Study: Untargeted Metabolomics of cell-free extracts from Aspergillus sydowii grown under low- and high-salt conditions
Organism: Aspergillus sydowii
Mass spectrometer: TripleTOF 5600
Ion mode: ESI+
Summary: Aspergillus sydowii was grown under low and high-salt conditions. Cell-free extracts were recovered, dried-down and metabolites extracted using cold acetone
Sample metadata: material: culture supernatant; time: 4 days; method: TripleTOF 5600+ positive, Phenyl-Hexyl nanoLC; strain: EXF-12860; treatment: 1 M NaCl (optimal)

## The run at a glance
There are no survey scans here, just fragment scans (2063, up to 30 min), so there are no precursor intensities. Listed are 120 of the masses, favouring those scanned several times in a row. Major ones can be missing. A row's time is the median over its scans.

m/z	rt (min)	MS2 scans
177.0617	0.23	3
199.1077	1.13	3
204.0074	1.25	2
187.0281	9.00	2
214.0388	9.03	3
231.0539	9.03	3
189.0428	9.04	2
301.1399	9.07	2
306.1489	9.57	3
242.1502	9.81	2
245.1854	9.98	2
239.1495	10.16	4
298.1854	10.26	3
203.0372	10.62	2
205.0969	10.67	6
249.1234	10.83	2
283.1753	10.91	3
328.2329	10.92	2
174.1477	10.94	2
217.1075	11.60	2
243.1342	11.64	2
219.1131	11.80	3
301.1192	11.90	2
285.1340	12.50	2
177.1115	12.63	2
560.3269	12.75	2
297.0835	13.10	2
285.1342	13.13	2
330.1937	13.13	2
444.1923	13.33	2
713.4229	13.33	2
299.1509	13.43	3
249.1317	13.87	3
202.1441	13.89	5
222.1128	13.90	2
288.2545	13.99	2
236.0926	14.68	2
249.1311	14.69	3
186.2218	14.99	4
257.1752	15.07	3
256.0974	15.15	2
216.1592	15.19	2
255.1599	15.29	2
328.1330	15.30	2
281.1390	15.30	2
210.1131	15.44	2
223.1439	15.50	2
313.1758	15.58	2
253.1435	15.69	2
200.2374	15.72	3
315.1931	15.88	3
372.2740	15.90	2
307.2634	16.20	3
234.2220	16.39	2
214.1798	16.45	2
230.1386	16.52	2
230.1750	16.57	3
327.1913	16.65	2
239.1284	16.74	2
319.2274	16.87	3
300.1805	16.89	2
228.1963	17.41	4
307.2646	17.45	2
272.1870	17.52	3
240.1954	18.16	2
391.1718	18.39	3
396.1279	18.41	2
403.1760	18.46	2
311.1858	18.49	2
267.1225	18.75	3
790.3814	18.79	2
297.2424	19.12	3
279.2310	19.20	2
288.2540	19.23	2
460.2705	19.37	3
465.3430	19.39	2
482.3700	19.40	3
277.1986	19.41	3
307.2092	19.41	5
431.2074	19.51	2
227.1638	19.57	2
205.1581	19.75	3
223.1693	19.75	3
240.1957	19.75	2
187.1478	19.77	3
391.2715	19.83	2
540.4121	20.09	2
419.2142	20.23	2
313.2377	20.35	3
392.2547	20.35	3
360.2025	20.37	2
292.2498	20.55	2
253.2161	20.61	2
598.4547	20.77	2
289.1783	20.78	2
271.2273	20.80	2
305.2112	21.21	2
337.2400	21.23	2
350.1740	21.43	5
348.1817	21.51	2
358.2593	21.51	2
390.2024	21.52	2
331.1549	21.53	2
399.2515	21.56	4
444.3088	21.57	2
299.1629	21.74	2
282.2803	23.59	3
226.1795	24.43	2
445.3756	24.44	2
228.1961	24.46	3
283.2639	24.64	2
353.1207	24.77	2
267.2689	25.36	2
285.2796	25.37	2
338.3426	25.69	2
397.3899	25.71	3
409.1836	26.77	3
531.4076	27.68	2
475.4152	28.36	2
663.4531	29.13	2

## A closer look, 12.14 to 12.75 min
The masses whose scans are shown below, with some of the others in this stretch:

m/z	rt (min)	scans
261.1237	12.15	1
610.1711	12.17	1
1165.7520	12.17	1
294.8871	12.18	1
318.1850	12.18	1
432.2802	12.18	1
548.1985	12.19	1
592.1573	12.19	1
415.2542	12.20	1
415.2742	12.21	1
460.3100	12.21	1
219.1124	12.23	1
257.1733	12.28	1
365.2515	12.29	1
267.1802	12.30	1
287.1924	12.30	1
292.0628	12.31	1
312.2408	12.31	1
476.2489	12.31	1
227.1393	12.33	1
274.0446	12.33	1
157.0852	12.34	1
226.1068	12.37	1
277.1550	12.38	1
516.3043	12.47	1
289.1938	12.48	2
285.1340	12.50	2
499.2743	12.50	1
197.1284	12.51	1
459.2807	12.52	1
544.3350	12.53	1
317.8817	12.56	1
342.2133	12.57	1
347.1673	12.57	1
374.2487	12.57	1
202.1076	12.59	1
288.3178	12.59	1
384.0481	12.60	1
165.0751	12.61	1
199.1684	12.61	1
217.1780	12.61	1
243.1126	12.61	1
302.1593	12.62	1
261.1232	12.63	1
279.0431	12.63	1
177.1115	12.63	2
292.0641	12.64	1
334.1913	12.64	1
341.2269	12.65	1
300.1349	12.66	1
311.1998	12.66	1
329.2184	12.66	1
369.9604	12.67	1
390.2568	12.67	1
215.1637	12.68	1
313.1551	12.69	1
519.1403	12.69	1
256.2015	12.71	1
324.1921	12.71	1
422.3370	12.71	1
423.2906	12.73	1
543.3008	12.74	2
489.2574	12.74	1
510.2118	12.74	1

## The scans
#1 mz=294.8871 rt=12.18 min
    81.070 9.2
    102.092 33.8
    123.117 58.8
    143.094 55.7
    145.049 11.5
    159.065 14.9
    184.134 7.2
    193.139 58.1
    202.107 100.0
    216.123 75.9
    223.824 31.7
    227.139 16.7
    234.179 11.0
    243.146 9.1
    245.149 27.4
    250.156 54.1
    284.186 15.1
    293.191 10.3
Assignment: By mass alone: 81.070 C6H9+.

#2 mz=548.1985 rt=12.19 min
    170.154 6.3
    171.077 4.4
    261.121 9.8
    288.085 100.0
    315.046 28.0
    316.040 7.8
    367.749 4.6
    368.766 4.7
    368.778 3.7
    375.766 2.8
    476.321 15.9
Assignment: Not annotated.

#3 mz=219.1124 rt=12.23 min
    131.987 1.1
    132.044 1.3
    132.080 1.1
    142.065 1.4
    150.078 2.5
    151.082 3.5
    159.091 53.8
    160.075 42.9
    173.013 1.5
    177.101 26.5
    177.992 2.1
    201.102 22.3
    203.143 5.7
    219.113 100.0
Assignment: Precursor loses H2O to 201.102, C2H2O to 177.101, C2H4O2 to 159.091.

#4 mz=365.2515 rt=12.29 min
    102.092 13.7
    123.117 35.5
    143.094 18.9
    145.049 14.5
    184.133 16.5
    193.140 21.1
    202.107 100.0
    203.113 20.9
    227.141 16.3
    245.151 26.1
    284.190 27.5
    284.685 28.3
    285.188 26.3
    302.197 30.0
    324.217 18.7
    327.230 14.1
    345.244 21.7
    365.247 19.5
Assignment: Precursor loses HF to 345.244. By mass alone: 123.117 C9H15+.

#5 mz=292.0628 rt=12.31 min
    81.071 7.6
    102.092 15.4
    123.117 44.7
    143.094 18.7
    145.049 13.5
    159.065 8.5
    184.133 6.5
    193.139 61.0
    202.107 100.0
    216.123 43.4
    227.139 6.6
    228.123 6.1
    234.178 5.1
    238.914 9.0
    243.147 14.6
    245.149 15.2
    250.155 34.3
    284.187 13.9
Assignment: By mass alone: 81.071 C6H9+.

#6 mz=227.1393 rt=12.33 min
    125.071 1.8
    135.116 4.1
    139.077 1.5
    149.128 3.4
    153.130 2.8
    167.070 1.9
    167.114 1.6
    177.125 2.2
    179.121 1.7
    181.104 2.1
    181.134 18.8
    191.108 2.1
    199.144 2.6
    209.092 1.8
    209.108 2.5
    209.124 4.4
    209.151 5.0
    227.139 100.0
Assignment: Ion formula C11H19N2O3+; adduct and structure open. Confidence 0.92.
Annotated peaks: 125.071: C6H9N2O+ (C5H10O2 lost) | 135.116: C10H15+ (CH4N2O3 lost) | 167.070: C9H11O3+ (C2H8N2 lost) | 181.134: C10H17N2O+ (CH2O2 lost) | 199.144: C10H19N2O2+ (CO lost) | 227.139: C11H19N2O3+ precursor

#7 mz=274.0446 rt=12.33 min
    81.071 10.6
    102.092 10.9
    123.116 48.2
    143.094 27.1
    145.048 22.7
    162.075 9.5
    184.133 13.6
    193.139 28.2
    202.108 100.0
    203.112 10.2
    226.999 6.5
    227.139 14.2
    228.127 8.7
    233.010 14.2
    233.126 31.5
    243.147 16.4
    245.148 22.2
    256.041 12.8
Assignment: Not annotated.

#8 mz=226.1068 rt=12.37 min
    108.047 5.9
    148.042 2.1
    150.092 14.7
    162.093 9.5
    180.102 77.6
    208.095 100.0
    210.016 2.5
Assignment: Ion formula probably C11H16NO4+. This ion alone may not settle the call.

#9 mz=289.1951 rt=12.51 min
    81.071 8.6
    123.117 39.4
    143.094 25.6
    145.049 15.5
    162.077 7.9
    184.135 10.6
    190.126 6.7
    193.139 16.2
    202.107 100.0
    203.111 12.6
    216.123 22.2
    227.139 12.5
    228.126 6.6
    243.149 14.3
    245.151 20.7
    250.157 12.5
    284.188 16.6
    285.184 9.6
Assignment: By mass alone: 123.117 C9H15+, 81.071 C6H9+.

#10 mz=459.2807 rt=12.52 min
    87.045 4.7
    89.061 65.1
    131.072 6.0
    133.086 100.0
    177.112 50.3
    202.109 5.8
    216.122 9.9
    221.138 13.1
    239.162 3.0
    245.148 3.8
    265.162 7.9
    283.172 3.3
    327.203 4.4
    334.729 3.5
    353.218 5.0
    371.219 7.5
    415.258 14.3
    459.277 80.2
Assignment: Level 3: C20H42O11 | [M+H]+ | decaethylene glycol or isomer | OCCOCCOCCOCCOCCOCCOCCOCCOCCOCCO.
Annotated peaks: 87.045: C4H7O2+ | 89.061: C4H9O2+ | 133.086: C6H13O3+ | 177.112: C8H17O4+ | 221.138: C10H21O5+ | 327.203: C14H31O8+ (C6H12O3 lost) | 353.218: C16H33O8+ (C4H10O3 lost) | 415.258: C18H39O10+ (C2H4O lost) | 459.277: C20H43O11+ precursor

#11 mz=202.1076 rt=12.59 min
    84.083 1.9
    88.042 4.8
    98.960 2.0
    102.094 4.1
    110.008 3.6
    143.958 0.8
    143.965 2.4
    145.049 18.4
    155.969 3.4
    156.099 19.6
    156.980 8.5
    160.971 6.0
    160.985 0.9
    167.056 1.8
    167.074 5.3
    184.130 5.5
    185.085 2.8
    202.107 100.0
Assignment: Ion formula probably C9H16NO4+. The call may need more than this one scan.

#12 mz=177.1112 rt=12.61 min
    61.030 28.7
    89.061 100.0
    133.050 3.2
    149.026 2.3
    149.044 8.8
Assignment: Ion formula C8H17O4+; adduct and structure open. Confidence 1.00.
Annotated peaks: 89.061: C4H9O2+ (C4H8O2 lost)

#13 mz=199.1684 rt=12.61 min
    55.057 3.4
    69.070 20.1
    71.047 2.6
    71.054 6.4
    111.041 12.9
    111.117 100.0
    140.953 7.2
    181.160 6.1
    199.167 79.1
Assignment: Formula candidates: C12H23O2+, score 0.85. If C12H23O2+: peaks explained: 181.160 C12H21O+, 111.117 C8H15+, 69.070 C5H9+.

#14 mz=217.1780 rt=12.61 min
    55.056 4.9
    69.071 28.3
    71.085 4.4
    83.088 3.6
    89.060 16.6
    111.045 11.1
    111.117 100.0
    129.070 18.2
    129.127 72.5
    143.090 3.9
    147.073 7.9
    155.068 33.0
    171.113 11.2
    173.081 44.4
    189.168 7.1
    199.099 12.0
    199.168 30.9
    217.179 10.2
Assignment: Ion C12H25O3+, likely [M+H]+ of C12H24O3; structure open. Confidence 0.94.
Chance of each structure for C12H24O3 [M+H]+: CC(C)C(=O)OCC(C)(C)C(O)C(C)C, p=0.20 | 3-hydroxy-2,4,4-trimethylpentyl 2-methylpropanoate, CC(C)C(=O)OCC(C)C(O)C(C)(C)C, p=0.03 | Propanoic acid, 2-methyl-, 2-ethyl-3-hydroxyhexyl ester, CCCC(O)C(CC)COC(=O)C(C)C, p=0.03 | none of these, p=0.74
Annotated peaks: 69.071: C5H9+ (C7H16O3 lost) | 71.085: C5H11+ (C7H14O3 lost) | 111.117: C8H15+ (C4H10O3 lost) | 129.127: C8H17O+ (C4H8O2 lost) | 217.179: C12H25O3+ precursor

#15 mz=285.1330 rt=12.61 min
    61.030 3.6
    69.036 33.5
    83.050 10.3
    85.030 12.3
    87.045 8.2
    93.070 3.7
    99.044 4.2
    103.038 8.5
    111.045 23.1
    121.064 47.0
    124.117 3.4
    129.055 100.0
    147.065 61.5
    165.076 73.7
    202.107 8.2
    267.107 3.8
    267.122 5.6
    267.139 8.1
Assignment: Ion C14H21O6+, likely [M+H]+ of C14H20O6; structure open. Confidence 0.99.
Annotated peaks: 83.050: C5H7O+ | 85.030: C4H5O2+ | 87.045: C4H7O2+ (C10H14O4 lost) | 99.044: C5H7O2+ (C9H14O4 lost) | 103.038: C4H7O3+ (C10H14O3 lost) | 111.045: C6H7O2+ (C8H14O4 lost) | 121.064: C8H9O+ (C6H12O5 lost) | 129.055: C6H9O3+ (C8H12O3 lost) | 147.065: C6H11O4+ (C8H10O2 lost) | 165.076: C6H13O5+ (C8H8O lost) | 267.122: C14H19O5+ (H2O lost)

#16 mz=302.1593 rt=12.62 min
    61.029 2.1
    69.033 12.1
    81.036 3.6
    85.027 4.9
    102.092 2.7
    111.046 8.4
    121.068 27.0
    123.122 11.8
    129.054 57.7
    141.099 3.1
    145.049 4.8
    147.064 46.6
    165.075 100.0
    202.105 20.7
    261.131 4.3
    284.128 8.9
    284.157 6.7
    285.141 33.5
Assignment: Ion formula C14H24NO6+; adduct and structure open. This ion alone may not settle the call. Confidence 0.92.
Annotated peaks: 69.033: C4H5O+ | 85.027: C4H5O2+ | 129.054: C6H9O3+ (C8H15NO3 lost) | 145.049: C6H9O4+ (C8H15NO2 lost) | 165.075: C6H13O5+ (C8H11NO lost)

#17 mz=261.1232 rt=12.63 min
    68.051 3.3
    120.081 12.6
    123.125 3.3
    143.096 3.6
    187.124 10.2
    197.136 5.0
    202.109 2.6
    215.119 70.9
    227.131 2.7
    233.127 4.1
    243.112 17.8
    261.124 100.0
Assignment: Ion C14H17N2O3+, likely [M+H]+ of C14H16N2O3; structure open. Confidence 0.83.
Chance of each structure for C14H16N2O3 [M+H]+: O=C(NC(Cc1ccccc1)C(=O)O)C1=NCCC1 (in silico), p=0.07 | C#CCNCC(=O)NC(Cc1ccccc1)C(=O)O, p=0.07 | none of these, p=0.86
Annotated peaks: 68.051: C4H6N+ (C10H11NO3 lost) | 120.081: C8H10N+ (C6H7NO3 lost) | 187.124: C12H15N2+ (C2H2O3 lost) | 215.119: C13H15N2O+ (CH2O2 lost) | 243.112: C14H15N2O2+ (H2O lost) | 261.124: C14H17N2O3+ precursor

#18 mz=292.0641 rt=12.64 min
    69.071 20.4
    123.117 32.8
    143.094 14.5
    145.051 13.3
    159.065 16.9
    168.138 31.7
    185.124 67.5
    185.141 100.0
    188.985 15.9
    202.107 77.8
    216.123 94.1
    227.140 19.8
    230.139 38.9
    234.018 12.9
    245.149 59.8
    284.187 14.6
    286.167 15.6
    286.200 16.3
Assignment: By mass alone: 69.071 C5H9+.

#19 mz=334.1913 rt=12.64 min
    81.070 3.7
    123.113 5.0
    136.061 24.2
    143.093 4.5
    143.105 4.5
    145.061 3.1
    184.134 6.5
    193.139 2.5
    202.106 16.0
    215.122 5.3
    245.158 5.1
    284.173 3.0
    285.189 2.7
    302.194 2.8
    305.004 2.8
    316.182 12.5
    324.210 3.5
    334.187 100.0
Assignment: Precursor loses H2O to 316.182. By mass alone: 81.070 C6H9+.

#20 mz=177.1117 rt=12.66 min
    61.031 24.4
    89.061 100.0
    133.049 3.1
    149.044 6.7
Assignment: Ion formula C8H17O4+; adduct and structure open. Confidence 1.00.
Annotated peaks: 89.061: C4H9O2+ (C4H8O2 lost)

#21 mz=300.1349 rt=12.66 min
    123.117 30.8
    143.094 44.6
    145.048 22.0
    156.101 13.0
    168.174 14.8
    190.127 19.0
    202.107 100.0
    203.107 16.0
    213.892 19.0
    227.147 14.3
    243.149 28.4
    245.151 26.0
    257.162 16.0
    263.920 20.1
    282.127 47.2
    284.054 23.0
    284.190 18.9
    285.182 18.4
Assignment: Ion formula probably C16H18N3O3+. This scan alone may not settle the call.

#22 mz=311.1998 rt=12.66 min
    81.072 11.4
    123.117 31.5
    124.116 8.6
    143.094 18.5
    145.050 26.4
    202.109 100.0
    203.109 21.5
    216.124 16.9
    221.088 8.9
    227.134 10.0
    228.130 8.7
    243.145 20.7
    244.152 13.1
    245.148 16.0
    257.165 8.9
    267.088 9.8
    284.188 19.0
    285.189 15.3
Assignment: Precursor loses HCN to 284.188. By mass alone: 123.117 C9H15+.

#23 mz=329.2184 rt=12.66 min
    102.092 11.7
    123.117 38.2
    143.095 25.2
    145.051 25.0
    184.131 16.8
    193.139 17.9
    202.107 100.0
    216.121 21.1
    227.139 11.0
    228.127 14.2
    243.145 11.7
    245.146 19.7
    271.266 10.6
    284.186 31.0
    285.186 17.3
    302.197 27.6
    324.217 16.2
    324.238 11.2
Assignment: Formula candidates: C15H29N4O4+, score 0.10. By mass alone: 123.117 C9H15+.

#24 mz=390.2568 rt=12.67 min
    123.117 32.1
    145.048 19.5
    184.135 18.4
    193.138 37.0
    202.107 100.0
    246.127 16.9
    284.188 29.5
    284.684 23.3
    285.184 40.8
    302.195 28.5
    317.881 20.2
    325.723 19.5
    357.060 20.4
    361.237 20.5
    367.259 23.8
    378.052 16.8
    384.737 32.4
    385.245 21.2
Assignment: By mass alone: 123.117 C9H15+.

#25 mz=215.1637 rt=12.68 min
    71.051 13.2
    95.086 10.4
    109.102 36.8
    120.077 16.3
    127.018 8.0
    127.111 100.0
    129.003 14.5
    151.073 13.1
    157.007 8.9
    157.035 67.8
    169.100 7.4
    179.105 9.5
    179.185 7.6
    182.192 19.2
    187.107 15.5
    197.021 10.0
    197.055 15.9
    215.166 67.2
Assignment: Ion C12H23O3+, likely [M+H]+ of C12H22O3; structure open. Confidence 0.80.
Annotated peaks: 95.086: C7H11+ (C5H12O3 lost) | 109.102: C8H13+ (C4H10O3 lost) | 127.111: C8H15O+ (C4H8O2 lost) | 215.166: C12H23O3+ precursor

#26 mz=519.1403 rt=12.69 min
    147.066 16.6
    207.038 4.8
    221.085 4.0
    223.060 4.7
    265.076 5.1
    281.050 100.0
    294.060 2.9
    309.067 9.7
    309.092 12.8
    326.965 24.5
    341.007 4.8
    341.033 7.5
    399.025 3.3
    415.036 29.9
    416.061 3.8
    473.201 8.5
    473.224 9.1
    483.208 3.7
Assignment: Reads as siloxane background ion. Confidence 0.95.

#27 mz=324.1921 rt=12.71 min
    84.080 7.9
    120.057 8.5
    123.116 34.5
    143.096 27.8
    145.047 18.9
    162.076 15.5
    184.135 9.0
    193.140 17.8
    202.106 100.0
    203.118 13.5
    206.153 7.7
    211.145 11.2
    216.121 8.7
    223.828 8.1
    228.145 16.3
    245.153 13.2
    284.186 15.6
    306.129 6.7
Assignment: Formula candidates: C16H26N3O4+, score 0.20. By mass alone: 84.080 C5H10N+.

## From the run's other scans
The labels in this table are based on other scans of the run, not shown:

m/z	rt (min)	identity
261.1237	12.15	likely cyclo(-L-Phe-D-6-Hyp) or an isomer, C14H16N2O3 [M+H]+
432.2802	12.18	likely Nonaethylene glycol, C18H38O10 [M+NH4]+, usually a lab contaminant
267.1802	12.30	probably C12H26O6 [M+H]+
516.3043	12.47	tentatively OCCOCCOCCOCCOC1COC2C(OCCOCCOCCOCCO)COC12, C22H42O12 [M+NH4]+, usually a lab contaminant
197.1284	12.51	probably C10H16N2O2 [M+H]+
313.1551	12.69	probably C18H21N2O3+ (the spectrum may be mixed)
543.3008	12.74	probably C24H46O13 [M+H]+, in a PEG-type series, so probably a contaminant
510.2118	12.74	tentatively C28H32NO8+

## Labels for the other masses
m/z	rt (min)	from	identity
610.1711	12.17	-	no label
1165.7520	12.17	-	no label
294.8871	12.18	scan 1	no label
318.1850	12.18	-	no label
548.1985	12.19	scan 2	no label
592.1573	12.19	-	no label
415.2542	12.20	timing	probably [M+H]+ of the molecule that gives 432.2802 (likely Nonaethylene glycol), usually a lab contaminant
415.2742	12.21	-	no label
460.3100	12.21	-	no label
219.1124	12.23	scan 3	no label
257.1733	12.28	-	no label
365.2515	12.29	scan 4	no label
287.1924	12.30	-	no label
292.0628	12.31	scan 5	no label
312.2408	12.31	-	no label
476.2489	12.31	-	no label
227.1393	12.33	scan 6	C11H19N2O3+
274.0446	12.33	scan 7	no label
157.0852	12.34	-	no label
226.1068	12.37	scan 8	tentatively C11H16NO4+
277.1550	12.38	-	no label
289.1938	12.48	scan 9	no label
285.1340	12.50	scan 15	probably C14H20O6 [M+H]+
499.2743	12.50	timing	probably [M+H]+ of the molecule that gives 516.3043 (tentatively OCCOCCOCCOCCOC1COC2C(OCCOCCOCCOCCO)COC12), usually a lab contaminant
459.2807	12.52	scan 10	tentatively decaethylene glycol or an isomer, C20H42O11 [M+H]+, usually a lab contaminant
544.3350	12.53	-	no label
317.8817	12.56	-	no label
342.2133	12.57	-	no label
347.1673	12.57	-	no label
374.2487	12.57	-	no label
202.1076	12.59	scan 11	tentatively C9H16NO4+
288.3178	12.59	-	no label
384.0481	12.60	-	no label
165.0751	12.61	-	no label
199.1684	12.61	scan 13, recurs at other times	no label (perhaps background, or a peak's tail)
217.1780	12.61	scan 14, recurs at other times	probably C12H24O3 [M+H]+ (perhaps background, or a peak's tail)
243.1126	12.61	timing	probably [M+H-H2O]+ of the molecule that gives 261.1232 (C14H16N2O3)
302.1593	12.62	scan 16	probably C14H24NO6+
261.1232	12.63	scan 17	probably C14H16N2O3 [M+H]+
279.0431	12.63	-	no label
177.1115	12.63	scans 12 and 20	C8H17O4+
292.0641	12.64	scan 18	no label
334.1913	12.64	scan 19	no label
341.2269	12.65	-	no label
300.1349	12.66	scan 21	tentatively C16H18N3O3+
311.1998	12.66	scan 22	no label
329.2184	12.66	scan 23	no label
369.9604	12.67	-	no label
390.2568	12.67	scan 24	no label
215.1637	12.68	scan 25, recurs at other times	probably C12H22O3 [M+H]+ (perhaps background, or a peak's tail)
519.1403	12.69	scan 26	probably a siloxane background ion
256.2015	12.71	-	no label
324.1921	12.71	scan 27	no label
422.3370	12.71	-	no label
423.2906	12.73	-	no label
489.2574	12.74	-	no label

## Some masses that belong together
- At 12.18 min, 2 masses probably come from one molecule, likely Nonaethylene glycol (C18H38O10), usually a lab contaminant: 432.2802 [M+NH4]+ and 415.2542 [M+H]+.
- At 12.47 min, 2 masses probably come from one molecule, tentatively OCCOCCOCCOCCOC1COC2C(OCCOCCOCCOCCO)COC12 (C22H42O12), usually a lab contaminant: 516.3043 [M+NH4]+ and 499.2743 [M+H]+.
- At 12.63 min, 2 masses probably come from one molecule, C14H16N2O3: 261.1232 [M+H]+ and 243.1126 [M+H-H2O]+.